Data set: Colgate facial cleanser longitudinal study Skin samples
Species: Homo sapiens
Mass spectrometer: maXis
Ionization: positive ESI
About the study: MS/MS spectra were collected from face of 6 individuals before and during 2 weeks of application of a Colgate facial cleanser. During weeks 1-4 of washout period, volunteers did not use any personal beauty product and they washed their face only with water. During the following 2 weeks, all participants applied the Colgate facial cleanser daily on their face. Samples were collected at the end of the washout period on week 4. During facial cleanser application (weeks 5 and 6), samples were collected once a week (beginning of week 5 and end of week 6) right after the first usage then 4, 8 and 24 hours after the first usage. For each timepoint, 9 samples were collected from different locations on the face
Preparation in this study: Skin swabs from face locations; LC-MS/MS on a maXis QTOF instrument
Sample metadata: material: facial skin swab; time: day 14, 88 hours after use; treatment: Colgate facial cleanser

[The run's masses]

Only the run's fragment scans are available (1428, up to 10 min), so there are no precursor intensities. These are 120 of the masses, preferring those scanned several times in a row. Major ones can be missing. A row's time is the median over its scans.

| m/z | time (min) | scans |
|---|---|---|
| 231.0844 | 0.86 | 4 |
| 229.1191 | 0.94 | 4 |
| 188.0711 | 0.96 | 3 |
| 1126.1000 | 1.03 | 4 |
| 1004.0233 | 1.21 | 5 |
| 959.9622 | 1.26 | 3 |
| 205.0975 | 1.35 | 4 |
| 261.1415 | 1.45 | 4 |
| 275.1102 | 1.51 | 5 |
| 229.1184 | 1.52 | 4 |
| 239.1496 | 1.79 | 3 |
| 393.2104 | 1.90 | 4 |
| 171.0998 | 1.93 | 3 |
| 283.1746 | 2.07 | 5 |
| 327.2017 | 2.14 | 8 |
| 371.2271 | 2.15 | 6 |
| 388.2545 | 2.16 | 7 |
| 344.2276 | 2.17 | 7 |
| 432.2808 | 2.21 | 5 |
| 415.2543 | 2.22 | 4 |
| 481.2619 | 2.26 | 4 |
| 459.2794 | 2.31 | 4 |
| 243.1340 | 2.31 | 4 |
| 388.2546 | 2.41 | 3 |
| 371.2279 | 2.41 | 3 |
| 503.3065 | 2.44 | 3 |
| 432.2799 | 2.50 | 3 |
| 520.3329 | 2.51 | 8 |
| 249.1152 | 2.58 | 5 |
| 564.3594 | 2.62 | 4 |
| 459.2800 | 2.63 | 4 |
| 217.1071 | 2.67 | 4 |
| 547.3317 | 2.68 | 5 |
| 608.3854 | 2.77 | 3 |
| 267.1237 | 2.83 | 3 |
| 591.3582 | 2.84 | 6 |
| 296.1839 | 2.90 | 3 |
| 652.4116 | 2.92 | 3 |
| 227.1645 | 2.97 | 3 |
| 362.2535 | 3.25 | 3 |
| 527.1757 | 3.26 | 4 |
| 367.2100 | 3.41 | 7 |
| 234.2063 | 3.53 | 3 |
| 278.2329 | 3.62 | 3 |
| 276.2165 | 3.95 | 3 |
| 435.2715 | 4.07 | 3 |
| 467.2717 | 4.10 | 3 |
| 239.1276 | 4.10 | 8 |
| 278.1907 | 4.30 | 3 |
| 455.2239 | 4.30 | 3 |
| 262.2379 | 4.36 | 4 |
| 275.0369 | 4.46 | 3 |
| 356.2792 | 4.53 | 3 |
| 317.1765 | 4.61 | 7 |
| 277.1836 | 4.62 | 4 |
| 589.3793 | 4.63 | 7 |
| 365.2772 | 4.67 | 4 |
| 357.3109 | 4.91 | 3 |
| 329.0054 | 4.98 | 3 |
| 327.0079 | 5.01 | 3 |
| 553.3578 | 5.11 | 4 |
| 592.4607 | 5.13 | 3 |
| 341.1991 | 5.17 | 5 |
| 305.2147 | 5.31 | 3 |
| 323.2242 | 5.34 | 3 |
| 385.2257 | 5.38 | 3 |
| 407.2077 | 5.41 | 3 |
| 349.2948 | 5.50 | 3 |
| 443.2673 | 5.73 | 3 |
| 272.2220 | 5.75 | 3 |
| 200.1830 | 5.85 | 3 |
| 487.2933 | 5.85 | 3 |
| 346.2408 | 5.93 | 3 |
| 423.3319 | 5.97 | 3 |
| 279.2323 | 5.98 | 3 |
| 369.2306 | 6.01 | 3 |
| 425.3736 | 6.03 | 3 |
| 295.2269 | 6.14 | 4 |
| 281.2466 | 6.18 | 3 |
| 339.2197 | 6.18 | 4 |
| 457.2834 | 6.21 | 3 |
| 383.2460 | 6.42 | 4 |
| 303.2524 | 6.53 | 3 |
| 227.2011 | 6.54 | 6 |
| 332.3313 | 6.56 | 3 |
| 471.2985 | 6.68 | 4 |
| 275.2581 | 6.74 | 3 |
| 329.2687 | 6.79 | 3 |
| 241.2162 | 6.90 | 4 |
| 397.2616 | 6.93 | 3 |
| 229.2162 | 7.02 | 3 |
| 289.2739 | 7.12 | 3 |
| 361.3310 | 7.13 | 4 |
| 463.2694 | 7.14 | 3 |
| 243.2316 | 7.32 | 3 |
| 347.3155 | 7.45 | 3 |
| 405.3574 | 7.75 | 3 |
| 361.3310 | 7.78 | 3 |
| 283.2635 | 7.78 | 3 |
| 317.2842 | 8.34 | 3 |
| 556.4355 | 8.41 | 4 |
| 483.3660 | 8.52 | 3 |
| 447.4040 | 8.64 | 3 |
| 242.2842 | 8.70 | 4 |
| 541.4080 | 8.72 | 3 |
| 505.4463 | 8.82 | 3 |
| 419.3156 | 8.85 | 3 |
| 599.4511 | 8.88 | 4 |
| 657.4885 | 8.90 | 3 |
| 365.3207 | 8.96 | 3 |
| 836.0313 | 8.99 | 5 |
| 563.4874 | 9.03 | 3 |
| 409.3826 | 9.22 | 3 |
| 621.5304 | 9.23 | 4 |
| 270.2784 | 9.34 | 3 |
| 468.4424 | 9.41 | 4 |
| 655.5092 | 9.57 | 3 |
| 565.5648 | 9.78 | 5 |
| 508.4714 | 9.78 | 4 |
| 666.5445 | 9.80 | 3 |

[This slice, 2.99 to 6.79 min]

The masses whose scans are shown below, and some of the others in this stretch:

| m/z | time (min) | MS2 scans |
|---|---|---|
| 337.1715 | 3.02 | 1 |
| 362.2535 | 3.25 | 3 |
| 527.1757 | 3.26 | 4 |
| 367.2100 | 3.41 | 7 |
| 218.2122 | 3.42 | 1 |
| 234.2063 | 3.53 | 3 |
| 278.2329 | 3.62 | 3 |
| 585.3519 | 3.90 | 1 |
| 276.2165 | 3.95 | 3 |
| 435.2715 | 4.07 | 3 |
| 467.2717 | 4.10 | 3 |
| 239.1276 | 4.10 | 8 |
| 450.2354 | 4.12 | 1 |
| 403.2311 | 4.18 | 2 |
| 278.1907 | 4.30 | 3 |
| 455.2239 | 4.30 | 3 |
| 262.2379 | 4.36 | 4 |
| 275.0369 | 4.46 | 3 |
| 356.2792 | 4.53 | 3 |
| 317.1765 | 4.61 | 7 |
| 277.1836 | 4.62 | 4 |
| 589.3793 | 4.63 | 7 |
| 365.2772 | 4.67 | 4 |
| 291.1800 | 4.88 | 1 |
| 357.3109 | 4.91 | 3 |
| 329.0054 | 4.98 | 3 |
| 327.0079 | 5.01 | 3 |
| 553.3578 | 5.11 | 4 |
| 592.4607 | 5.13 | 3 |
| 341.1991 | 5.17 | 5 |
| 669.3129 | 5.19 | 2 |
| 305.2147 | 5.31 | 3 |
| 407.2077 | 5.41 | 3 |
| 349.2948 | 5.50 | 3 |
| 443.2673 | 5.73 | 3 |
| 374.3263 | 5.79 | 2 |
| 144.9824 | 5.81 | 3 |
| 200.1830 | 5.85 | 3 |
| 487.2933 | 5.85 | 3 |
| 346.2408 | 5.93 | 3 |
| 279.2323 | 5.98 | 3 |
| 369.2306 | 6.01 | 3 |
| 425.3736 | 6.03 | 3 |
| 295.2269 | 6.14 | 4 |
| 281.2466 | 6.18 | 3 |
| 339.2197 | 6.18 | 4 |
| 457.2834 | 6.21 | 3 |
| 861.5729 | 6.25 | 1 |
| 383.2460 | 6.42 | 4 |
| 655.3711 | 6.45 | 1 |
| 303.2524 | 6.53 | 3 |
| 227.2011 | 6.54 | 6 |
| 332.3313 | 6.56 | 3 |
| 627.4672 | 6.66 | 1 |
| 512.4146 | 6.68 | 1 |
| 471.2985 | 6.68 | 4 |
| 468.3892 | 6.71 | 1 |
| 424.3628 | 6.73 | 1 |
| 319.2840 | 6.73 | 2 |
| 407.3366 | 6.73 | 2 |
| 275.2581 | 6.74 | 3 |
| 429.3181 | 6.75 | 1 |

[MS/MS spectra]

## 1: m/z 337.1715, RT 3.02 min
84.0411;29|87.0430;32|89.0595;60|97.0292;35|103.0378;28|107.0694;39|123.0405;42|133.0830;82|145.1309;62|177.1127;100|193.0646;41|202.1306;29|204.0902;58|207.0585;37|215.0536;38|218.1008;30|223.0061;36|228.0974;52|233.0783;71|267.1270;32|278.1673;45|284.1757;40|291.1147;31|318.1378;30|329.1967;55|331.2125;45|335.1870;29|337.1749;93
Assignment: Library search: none. Formula: undetermined. Fragments with one fitting formula: 107.0694 C4H11O3+, 103.0378 C4H7O3+, 89.0595 C4H9O2+, 87.0430 C4H7O2+.

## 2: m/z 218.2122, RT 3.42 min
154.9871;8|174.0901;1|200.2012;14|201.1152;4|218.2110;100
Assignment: Best ion formula, uncertain: C12H28NO2+.
Fragment ions:
  218.2110 C12H28NO2+ precursor
  200.2012 C12H26NO+

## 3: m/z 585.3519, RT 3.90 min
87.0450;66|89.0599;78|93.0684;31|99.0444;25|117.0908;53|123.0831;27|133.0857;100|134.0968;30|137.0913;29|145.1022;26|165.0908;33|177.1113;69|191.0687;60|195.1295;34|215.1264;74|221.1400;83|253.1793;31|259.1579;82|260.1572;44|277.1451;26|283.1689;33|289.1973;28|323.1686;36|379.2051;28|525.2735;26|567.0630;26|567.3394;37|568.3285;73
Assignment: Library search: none. Formula candidates: C28H49N4O9+ 0.19. Precursor loses NH3 to 568.3285. Fragments with one fitting formula: 145.1022 C11H13+, 134.0968 C9H12N+, 89.0599 C4H9O2+, 87.0450 C4H7O2+.

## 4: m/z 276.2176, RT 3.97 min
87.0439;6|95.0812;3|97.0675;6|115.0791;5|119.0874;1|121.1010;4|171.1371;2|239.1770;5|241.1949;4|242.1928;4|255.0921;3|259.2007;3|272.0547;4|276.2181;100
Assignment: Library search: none. Formula: undetermined. Fragments with one fitting formula: 87.0439 C4H7O2+.

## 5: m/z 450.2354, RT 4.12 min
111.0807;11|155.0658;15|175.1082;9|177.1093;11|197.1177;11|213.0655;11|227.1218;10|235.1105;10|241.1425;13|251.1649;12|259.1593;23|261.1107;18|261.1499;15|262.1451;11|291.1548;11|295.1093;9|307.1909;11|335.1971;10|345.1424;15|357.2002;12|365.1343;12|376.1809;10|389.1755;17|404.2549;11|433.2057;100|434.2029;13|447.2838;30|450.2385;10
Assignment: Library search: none. Formula: undetermined.

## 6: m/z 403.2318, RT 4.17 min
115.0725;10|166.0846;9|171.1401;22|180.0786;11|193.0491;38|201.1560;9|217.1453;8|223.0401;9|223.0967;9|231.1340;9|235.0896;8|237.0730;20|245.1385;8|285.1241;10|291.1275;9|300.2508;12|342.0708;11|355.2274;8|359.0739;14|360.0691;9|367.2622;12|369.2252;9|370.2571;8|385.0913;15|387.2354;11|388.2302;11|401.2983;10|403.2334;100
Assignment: Best ion formula, uncertain: C20H35O8+.

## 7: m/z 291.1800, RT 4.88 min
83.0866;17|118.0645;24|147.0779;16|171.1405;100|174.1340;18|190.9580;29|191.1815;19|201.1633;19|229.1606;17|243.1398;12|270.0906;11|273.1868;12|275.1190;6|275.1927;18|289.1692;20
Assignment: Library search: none. Formula: undetermined. Fragments with one fitting formula: 83.0866 C6H11+.

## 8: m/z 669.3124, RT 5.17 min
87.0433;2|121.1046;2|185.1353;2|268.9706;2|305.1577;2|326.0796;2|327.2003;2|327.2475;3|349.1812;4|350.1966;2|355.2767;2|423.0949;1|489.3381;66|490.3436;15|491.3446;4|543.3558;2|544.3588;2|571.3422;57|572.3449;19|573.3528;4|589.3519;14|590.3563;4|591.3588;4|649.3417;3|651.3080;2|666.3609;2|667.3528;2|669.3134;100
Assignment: Best ion formula, uncertain: C28H54NaO14S+.
Fragment ions:
  669.3134 C28H54NaO14S+ precursor
  573.3528 C26H53O13+
  571.3422 C28H52NaO10+
  489.3381 C24H50NaO8+

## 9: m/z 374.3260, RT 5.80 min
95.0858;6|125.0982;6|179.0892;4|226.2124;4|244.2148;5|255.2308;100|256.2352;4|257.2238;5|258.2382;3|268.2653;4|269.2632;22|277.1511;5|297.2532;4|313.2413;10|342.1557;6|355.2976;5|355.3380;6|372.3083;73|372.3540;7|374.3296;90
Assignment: Best ion formula, uncertain: C21H44NO4+. This scan alone may not settle the call.
Fragment ions:
  374.3296 C21H44NO4+ precursor
  255.2308 C16H31O2+
  95.0858 C7H11+

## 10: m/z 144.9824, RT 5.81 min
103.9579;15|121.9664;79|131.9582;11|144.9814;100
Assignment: Reads as iron adduct ion (FeC3H7NO2+).

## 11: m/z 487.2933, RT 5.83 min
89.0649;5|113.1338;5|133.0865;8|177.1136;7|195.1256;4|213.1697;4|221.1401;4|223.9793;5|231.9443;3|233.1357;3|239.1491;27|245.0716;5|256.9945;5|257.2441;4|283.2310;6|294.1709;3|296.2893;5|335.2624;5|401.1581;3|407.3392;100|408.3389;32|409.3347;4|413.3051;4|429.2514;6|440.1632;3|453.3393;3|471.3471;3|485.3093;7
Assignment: Likely C12-alkyl-5-ethoxy-sulfate, CCCCCCCCCCCCOCCOCCOCCOCCOCCOS(=O)(=O)O or a close isomer (C22H46O9S, [M+H]+). Likely class: Organic sulfuric acids and derivatives.
Fragment ions:
  429.2514 C19H41O8S+
  407.3392 C22H47O6+
  335.2624 C18H39O3S+
  239.1491 C10H23O6+
  221.1401 C10H21O5+
  177.1136 C8H17O4+
  133.0865 C6H13O3+
  113.1338 C8H17+

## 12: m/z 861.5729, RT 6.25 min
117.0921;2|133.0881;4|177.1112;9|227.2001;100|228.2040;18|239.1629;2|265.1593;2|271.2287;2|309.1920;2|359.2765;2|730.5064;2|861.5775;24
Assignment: [M+H]+ of C42H84O17; a weak lead is CCCCCCCCCCCC(=O)OCCOCCOCCOCCOCCOCCOCCOCCOCCOCCOCCOCCOCCOCCOCCO or something close to it.
Fragment ions:
  861.5775 C42H85O17+ precursor
  227.2001 C14H27O2+
  177.1112 C8H17O4+

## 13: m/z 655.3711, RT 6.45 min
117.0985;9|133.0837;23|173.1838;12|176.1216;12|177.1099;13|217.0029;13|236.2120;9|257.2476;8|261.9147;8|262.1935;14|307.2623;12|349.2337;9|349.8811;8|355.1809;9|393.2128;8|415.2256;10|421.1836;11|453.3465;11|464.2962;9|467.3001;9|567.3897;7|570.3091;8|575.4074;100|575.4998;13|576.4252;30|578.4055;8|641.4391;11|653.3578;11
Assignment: Best ion formula, uncertain: C29H60NaO12S+. This scan alone may not settle the call.

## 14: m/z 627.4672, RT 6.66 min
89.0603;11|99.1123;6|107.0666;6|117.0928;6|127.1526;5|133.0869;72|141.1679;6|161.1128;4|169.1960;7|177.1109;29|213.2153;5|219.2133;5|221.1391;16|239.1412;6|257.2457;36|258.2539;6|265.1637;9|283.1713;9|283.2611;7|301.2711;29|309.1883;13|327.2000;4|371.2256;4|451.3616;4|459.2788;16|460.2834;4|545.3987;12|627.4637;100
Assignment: C32H67O11+; most likely C32H66O11 as [M+H]+. No structure assigned. This scan alone may not settle the call.
Fragment ions:
  627.4637 C32H67O11+ precursor
  459.2788 C20H43O11+
  451.3616 C24H51O7+
  371.2256 C16H35O9+
  327.2000 C14H31O8+
  283.1713 C19H23O2+
  265.1637 C12H25O6+
  221.1391 C10H21O5+
  169.1960 C12H25+
  133.0869 C6H13O3+
  89.0603 C4H9O2+
Ranked candidates for C32H66O11 [M+H]+:
  CCCCCCCCCCCCOCCOCCOCCOCCOCCOCCOCCOCCOCCOCCO 30%
  CCCCCCOCCOCCOCCOCCOCCOCCOCCOCCOCCOCCOCCCCCC 3%
  CCCCCCCCOCCOCCOCCOCCOCCOCCOCCOCCOCCOCCOCCCC 3%
  other 64%

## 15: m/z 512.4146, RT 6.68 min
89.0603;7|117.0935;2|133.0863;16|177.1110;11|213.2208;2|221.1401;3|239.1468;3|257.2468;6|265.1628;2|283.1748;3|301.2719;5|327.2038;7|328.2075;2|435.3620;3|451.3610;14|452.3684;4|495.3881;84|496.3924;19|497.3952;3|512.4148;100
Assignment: [M+NH4]+ of C26H54O8; a weak lead is Dodecylheptaglycol, CCCCCCCCCCCCOCCOCCOCCOCCOCCOCCOCCO or something close to it. Likely class: Organooxygen compounds.
Fragment ions:
  495.3881 C26H55O8+
  451.3610 C24H51O7+
  327.2038 C14H31O8+
  257.2468 C16H33O2+
  177.1110 C8H17O4+
  133.0863 C6H13O3+
  89.0603 C4H9O2+

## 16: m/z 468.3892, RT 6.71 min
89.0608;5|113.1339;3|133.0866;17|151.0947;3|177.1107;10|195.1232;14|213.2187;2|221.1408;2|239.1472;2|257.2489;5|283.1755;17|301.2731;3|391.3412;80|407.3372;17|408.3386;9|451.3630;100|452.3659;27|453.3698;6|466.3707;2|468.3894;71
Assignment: C24H54NO7+; most likely C24H50O7 as [M+NH4]+. No structure assigned. This scan alone may not settle the call.
Fragment ions:
  468.3894 C24H54NO7+ precursor
  451.3630 C24H51O7+
  407.3372 C22H47O6+
  391.3412 C22H47O5+
  283.1755 C12H27O7+
  257.2489 C16H33O2+
  195.1232 C8H19O5+
Ranked candidates for C24H50O7 [M+NH4]+:
  Hexaethylene glycol monododecyl ether, CCCCCCCCCCCCOCCOCCOCCOCCOCCOCCO 28%
  CC(C)CC(C)CC(OCCOCCOCCOCCOCCOCCO)C(C)(C)C 4%
  other 68%

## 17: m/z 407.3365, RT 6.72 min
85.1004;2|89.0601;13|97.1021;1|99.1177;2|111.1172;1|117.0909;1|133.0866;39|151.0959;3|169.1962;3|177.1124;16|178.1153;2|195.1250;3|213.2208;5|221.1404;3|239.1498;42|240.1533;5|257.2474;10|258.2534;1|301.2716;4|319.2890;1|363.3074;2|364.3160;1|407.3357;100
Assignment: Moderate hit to Laureth-5, CCCCCCCCCCCCOCCOCCOCCOCCOCCO; C22H46O6 as [M+H]+. The formula is firmer than the structure. Chain isomers are possible. Compound class: Organic oxygen compounds > Organooxygen compounds.
Fragment ions:
  407.3357 C22H47O6+ precursor
  239.1498 C10H23O6+
  169.1962 C12H25+
  151.0959 C6H15O4+
  117.0909 C6H13O2+
  111.1172 C8H15+
  99.1177 C7H15+
  97.1021 C7H13+
  85.1004 C6H13+

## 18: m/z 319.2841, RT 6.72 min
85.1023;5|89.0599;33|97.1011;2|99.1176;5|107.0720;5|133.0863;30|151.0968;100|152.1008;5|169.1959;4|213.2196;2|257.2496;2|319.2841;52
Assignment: C18H39O4+; most likely C18H38O4 as [M+H]+. No structure assigned. Likely class: Organooxygen compounds.
Fragment ions:
  319.2841 C18H39O4+ precursor
  151.0968 C6H15O4+
  99.1176 C7H15+
  85.1023 C6H13+

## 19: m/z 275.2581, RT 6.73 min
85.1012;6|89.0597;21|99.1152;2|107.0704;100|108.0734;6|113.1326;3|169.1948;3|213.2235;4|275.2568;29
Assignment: Likely 2-(2-dodecoxyethoxy)ethanol, CCCCCCCCCCCCOCCOCCO or a close isomer (C16H34O3, [M+H]+).
Fragment ions:
  275.2568 C16H35O3+ precursor
  107.0704 C4H11O3+
  85.1012 C6H13+

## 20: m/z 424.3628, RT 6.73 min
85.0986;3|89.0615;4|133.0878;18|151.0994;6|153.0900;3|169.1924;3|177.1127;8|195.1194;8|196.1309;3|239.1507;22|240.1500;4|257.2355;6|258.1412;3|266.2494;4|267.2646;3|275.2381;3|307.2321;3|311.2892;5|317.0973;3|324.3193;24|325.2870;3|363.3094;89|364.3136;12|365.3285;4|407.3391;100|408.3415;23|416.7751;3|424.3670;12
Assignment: Elutes with scan 17, and together they fit one molecule, C22H46O6, as [M+H]+ there and [M+NH4]+ here. So this ion is probably C22H50NO6+.
Fragment ions:
  424.3670 C22H50NO6+ precursor
  407.3391 C22H47O6+
  363.3094 C20H43O5+
  239.1507 C10H23O6+

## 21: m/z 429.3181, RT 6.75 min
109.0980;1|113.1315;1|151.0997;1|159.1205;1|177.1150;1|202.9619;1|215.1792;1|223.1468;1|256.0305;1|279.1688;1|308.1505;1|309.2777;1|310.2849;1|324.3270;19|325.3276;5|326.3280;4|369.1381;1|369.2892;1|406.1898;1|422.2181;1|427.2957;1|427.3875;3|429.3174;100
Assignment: Elutes with scan 17, and together they fit one molecule, C22H46O6, as [M+H]+ there and [M+Na]+ here. That would make the ion C22H46NaO6+.

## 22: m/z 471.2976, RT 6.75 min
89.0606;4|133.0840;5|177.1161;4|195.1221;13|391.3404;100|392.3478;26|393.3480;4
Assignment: Likely CCCCCCCCCCCCCCOCCOCCOCCOCCOS(=O)(=O)O or a close isomer (C22H46O8S, [M+H]+). Likely class: Organic sulfuric acids and derivatives.
Fragment ions:
  391.3404 C22H47O5+
  89.0606 C4H9O2+

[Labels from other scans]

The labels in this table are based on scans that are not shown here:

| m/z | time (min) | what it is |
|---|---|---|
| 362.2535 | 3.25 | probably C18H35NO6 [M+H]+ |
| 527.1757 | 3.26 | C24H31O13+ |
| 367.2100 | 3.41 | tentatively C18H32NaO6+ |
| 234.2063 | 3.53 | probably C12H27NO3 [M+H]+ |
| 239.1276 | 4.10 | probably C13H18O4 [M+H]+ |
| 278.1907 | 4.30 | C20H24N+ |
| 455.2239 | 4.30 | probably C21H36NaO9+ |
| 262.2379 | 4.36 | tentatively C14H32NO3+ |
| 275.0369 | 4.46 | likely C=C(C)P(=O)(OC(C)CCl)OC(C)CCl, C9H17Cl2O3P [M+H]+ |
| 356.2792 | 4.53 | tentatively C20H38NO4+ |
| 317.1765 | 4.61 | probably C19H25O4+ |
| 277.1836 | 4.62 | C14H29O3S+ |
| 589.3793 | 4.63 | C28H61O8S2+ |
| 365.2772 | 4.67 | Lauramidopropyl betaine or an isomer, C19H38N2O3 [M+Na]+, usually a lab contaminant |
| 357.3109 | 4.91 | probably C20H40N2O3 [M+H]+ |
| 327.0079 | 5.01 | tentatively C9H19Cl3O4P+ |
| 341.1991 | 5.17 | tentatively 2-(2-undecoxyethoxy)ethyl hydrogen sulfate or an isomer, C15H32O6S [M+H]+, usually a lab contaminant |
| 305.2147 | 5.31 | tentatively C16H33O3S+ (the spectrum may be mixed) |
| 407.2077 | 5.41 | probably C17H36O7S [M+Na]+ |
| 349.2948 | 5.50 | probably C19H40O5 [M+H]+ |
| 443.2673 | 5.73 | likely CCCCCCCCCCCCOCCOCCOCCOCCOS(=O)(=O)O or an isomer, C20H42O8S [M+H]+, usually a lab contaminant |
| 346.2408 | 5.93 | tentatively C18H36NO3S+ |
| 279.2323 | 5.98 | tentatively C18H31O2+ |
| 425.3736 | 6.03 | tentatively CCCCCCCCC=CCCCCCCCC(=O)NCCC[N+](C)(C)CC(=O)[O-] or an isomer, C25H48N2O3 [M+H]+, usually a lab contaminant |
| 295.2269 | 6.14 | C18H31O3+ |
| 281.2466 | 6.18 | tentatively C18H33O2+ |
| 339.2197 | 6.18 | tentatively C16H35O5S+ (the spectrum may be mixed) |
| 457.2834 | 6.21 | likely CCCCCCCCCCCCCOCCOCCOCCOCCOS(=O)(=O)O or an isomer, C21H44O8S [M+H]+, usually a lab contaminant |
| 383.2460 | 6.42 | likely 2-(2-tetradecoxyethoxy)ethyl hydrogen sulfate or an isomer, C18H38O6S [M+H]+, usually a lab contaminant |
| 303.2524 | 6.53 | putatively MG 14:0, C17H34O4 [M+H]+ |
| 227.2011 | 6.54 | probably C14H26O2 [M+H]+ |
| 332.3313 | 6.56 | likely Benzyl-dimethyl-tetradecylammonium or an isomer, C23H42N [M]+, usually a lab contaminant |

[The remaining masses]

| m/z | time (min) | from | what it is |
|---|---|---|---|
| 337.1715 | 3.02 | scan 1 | not assigned |
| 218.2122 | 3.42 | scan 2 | tentatively C12H28NO2+ |
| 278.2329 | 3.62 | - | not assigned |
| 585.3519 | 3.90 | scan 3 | not assigned |
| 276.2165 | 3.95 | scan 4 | not assigned |
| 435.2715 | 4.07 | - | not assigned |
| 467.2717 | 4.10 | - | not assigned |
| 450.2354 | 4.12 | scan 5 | not assigned |
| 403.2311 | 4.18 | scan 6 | tentatively C20H35O8+ |
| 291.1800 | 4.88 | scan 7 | not assigned |
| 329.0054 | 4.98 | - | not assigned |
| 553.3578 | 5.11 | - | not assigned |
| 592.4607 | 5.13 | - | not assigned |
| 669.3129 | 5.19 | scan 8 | tentatively C28H54NaO14S+ |
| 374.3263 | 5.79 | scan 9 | tentatively C21H44NO4+ |
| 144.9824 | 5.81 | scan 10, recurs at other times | probably an iron adduct ion (perhaps background, or a peak's tail) |
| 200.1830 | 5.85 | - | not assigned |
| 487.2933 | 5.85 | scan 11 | likely C12-alkyl-5-ethoxy-sulfate or an isomer, C22H46O9S [M+H]+, usually a lab contaminant |
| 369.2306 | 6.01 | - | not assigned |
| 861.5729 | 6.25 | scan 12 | tentatively CCCCCCCCCCCC(=O)OCCOCCOCCOCCOCCOCCOCCOCCOCCOCCOCCOCCOCCOCCOCCO or an isomer, C42H84O17 [M+H]+, usually a lab contaminant |
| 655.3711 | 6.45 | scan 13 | tentatively C29H60NaO12S+ |
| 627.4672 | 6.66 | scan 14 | probably C32H66O11 [M+H]+ |
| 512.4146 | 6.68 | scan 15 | tentatively Dodecylheptaglycol or an isomer, C26H54O8 [M+NH4]+, usually a lab contaminant |
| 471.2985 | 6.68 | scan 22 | likely CCCCCCCCCCCCCCOCCOCCOCCOCCOS(=O)(=O)O or an isomer, C22H46O8S [M+H]+, usually a lab contaminant |
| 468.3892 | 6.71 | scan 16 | probably C24H50O7 [M+NH4]+ |
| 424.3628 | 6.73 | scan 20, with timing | probably [M+NH4]+ of the molecule that gives 407.3366 (tentatively Laureth-5 or an isomer), usually a lab contaminant |
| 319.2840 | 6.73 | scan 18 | probably C18H38O4 [M+H]+ |
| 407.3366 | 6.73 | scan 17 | tentatively Laureth-5 or an isomer, C22H46O6 [M+H]+, usually a lab contaminant |
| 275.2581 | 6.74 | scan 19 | likely 2-(2-dodecoxyethoxy)ethanol or an isomer, C16H34O3 [M+H]+, usually a lab contaminant |
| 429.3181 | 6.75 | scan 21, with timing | probably [M+Na]+ of the molecule that gives 407.3366 (tentatively Laureth-5 or an isomer), usually a lab contaminant |

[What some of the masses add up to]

- At 6.73 min, 3 masses probably come from one molecule, tentatively Laureth-5 or an isomer (C22H46O6), usually a lab contaminant: 407.3366 [M+H]+, 429.3181 [M+Na]+ and 424.3628 [M+NH4]+.